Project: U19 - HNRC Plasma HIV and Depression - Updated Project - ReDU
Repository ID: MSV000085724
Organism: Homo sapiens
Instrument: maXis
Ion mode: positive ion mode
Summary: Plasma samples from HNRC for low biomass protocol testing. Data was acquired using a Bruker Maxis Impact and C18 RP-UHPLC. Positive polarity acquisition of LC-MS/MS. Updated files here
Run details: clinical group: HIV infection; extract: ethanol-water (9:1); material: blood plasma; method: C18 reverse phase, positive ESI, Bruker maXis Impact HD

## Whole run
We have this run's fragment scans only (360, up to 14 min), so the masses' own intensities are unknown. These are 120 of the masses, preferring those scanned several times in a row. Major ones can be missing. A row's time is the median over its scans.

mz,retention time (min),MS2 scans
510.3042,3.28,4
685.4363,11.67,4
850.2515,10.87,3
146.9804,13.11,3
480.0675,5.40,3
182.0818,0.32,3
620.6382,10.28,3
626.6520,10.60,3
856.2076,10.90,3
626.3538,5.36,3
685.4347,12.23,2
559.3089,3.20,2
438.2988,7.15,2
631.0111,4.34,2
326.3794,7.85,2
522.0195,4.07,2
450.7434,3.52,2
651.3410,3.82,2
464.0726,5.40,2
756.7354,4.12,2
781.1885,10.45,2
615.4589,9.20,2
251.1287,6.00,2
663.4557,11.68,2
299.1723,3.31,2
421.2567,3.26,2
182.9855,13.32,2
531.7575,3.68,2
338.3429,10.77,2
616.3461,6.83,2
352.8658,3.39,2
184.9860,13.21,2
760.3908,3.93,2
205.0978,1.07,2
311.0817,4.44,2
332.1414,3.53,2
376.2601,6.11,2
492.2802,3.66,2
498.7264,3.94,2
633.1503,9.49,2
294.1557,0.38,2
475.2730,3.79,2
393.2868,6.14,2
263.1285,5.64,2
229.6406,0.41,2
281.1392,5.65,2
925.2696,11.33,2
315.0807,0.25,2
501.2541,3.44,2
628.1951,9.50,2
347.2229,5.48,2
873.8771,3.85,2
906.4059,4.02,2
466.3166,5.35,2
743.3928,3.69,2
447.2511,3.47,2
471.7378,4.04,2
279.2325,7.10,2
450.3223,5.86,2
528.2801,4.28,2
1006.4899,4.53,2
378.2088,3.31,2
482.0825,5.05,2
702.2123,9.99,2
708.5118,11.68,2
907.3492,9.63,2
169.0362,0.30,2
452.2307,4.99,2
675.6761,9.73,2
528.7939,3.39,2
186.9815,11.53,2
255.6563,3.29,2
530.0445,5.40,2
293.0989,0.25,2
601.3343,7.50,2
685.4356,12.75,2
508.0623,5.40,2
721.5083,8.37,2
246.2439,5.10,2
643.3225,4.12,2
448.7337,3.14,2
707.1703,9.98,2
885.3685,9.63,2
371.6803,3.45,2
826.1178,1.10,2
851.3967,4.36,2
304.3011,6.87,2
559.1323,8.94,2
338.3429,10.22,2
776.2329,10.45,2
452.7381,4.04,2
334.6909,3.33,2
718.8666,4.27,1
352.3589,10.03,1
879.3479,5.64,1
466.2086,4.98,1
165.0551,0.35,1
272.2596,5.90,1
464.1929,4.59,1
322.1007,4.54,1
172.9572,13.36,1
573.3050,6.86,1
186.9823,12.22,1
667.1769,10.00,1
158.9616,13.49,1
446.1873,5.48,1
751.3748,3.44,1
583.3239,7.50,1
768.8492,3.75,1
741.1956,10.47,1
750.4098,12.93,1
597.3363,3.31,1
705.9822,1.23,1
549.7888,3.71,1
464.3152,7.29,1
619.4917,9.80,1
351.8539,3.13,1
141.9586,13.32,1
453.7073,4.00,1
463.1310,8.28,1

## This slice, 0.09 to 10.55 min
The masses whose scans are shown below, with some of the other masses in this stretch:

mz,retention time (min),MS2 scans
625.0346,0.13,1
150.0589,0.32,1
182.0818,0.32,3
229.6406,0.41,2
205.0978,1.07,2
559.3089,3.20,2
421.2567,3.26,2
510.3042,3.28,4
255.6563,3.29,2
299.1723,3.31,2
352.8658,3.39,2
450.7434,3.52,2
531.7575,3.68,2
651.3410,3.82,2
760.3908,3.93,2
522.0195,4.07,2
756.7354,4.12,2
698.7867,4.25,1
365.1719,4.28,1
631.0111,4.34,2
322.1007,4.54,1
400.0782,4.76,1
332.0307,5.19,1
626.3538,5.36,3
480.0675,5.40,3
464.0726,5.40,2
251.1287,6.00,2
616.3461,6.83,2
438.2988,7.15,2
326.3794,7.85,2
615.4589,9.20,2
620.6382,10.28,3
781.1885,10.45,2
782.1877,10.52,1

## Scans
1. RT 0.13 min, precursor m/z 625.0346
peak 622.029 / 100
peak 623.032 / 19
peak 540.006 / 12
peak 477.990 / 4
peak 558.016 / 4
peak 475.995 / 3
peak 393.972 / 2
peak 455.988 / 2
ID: Likely inorganic or metal-containing ion. A better scan would help confirm this.

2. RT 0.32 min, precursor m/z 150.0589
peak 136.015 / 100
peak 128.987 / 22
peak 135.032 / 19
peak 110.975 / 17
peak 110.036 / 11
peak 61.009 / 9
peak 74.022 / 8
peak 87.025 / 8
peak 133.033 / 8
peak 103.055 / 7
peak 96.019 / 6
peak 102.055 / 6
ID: Best ion formula, uncertain: C5H12NO2S+. A better scan would help confirm this. Much of the strong signal is not assigned to this ion.

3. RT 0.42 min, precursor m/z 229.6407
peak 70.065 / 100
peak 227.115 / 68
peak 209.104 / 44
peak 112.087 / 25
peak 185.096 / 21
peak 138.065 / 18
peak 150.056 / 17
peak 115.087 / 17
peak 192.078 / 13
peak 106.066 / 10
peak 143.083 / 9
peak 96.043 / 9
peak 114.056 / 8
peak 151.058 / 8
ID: Unknown.

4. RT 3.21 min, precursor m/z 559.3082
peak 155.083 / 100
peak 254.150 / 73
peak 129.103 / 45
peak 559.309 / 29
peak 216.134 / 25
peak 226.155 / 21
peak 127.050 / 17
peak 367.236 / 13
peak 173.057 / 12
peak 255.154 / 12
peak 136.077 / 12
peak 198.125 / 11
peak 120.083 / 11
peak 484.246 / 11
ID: C24H43N6O9+; most likely C24H42N6O9 as [M+H]+. No structure assigned.
Ranked candidates for C24H42N6O9 [M+H]+:
- 0.14 CC(C)CC(NC(=O)C(NC(=O)CNC(=O)C1CCCN1)C(C)C)C(=O)NC(CO)C(=O)NC(CO)C(=O)O
- 0.03 CCC(C)C(NC(=O)C(NC(=O)CNC(=O)C1CCCN1)C(C)C)C(=O)NC(CO)C(=O)NC(CO)C(=O)O (in silico)
- 0.83 something else
Assigned peaks:
- 127.050: C5H7N2O2+
- 129.103: C6H13N2O+
- 136.077: C8H10NO+
- 155.083: C7H11N2O2+
- 173.057: C7H5N6+
- 198.125: C9H16N3O2+
- 216.134: C9H18N3O3+
- 226.155: C11H20N3O2+
- 254.150: C12H20N3O3+
- 559.309: C24H43N6O9+ precursor

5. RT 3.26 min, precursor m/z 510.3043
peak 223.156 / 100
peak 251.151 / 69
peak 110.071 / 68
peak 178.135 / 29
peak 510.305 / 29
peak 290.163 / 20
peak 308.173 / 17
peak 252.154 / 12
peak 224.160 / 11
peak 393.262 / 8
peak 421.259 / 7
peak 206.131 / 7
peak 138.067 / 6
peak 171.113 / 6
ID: Tentatively CC(C)CC(NC(=O)CNC(=O)C(CC(C)C)NC(=O)C(N)Cc1cnc[nH]1)C(=O)NC(C)C(=O)O or a related isomer (C23H39N7O6, [M+H]+). Likely class: Polypeptides.
Ranked candidates for C23H39N7O6 [M+H]+:
- 0.32 CC(C)CC(NC(=O)CNC(=O)C(CC(C)C)NC(=O)C(N)Cc1cnc[nH]1)C(=O)NC(C)C(=O)O
- 0.03 CCC(C)C(NC(=O)C(N)Cc1cnc[nH]1)C(=O)NCC(=O)NC(CC(C)C)C(=O)NC(C)C(=O)O (in silico)
- 0.65 something else
Assigned peaks:
- 110.071: C5H8N3+
- 138.067: C6H8N3O+
- 171.113: C8H15N2O2+
- 251.151: C12H19N4O2+
- 393.262: C19H33N6O3+
- 510.305: C23H40N7O6+ precursor

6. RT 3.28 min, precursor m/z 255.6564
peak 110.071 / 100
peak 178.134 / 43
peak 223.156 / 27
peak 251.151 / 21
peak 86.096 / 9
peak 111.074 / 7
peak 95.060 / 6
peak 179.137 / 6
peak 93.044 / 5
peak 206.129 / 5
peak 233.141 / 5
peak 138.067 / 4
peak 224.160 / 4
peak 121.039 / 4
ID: Unknown.

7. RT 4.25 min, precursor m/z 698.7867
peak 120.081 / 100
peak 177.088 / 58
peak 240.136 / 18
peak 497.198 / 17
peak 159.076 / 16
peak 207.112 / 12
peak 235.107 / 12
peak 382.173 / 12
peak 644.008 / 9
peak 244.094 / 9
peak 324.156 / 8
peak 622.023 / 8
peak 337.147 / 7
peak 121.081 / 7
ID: Low-mass fragments fit 159.076 C6H11N2O3+, 120.081 C8H10N+.

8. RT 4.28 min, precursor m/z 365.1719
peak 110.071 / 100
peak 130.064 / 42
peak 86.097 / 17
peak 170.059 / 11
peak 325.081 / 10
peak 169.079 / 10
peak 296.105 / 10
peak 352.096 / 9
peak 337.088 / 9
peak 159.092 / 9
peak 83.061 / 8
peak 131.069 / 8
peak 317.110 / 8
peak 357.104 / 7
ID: Low-mass fragments fit 159.092 C10H11N2+, 130.064 C9H8N+, 110.071 C5H8N3+, 86.097 C5H12N+, 83.061 C4H7N2+.

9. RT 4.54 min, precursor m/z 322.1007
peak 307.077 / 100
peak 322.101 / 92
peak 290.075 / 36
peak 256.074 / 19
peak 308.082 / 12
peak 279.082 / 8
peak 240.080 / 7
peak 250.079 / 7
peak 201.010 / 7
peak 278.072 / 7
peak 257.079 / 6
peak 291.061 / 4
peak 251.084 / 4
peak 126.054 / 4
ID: C15H14F2N3O3+; most likely C15H13F2N3O3 as [M+H]+. No structure assigned.
Assigned peaks:
- 251.084: C12H12FN2O3+ (loss of C3H2FN)
- 290.075: C14H10F2N3O2+ (loss of CH4O)
- 307.077: C14H11F2N3O3+•
- 322.101: C15H14F2N3O3+ precursor

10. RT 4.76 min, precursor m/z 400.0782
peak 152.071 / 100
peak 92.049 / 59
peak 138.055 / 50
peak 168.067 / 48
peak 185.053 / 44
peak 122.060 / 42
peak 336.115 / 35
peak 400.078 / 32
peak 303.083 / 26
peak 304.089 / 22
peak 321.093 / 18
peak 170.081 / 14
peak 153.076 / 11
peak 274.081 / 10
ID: [M+H]+ of C16H15F2N3O5S, probably COc1ccnc(CS(=O)(=O)c2nc3ccc(OC(F)F)cc3[nH]2)c1OC. Likely class: Benzimidazoles.
Ranked candidates for C16H15F2N3O5S [M+H]+:
- 0.80 COc1ccnc(CS(=O)(=O)c2nc3ccc(OC(F)F)cc3[nH]2)c1OC
- 0.20 something else
Assigned peaks:
- 92.049: C6H6N+
- 122.060: C7H8NO+
- 168.067: C5H11FNO4+
- 185.053: C8H7F2N2O+ (*c1nc2ccc(OC(F)F)cc2[nH]1)
- 304.089: C15H12F2N3O2+ (loss of CH4O3S)
- 336.115: C16H16F2N3O3+ (loss of O2S)
- 400.078: C16H16F2N3O5S+ precursor

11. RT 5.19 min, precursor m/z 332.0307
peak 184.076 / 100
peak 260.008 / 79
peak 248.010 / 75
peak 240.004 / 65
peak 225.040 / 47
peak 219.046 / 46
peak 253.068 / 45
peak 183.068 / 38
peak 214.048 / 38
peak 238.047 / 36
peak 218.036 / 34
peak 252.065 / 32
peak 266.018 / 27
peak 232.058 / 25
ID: Candidate ion formulas, none certain: C12H15ClN3O2S2+, score 0.09. Mass differences fit HPO3 to 252.065.

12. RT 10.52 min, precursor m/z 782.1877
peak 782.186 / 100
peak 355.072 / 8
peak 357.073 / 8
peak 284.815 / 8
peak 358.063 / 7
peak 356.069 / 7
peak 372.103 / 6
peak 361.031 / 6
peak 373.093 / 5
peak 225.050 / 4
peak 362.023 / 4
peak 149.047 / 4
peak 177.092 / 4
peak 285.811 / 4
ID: Tentatively Fast green FCF, CCN(Cc1cccc(S(=O)(=O)O)c1)c1ccc(C(=C2C=CC(=[N+](CC)Cc3cccc(S(=O)(=O)O)c3)C=C2)c2ccc(O)cc2S(=O)(=O)[O-])cc1 (C37H36N2O10S3, [M+NH4]+).
Assigned peaks:
- 149.047: C8H7NO2+•
- 355.072: C21H11N2O4+
- 782.186: C37H40N3O10S3+ precursor

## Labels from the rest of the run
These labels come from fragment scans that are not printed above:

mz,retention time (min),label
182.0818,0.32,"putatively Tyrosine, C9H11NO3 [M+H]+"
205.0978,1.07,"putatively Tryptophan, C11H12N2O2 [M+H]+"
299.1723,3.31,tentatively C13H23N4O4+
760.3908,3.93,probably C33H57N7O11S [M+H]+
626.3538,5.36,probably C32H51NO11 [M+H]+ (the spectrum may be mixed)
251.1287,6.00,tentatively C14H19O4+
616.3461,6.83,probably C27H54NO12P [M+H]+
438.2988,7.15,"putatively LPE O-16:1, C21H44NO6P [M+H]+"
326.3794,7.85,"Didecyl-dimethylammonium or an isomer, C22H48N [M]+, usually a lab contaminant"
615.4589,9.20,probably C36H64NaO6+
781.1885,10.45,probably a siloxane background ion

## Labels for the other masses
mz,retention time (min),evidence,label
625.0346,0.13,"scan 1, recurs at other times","probably an inorganic or metal-containing ion (perhaps background, or a peak's tail)"
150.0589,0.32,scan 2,tentatively C5H12NO2S+ (the spectrum may be mixed)
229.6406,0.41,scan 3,not assigned
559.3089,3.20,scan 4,probably C24H42N6O9 [M+H]+
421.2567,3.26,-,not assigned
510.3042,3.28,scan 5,"tentatively CC(C)CC(NC(=O)CNC(=O)C(CC(C)C)NC(=O)C(N)Cc1cnc[nH]1)C(=O)NC(C)C(=O)O or an isomer, C23H39N7O6 [M+H]+"
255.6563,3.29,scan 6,not assigned
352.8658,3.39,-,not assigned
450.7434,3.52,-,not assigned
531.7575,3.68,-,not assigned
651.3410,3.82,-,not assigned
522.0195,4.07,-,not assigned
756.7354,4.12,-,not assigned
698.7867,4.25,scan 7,not assigned
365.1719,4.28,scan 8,not assigned
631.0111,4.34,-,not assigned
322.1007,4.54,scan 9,probably C15H13F2N3O3 [M+H]+
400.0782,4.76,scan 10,"likely COc1ccnc(CS(=O)(=O)c2nc3ccc(OC(F)F)cc3[nH]2)c1OC, C16H15F2N3O5S [M+H]+"
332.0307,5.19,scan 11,not assigned
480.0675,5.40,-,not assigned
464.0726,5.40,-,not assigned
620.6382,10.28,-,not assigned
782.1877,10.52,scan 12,"tentatively Fast green FCF, C37H36N2O10S3 [M+NH4]+, usually a lab contaminant"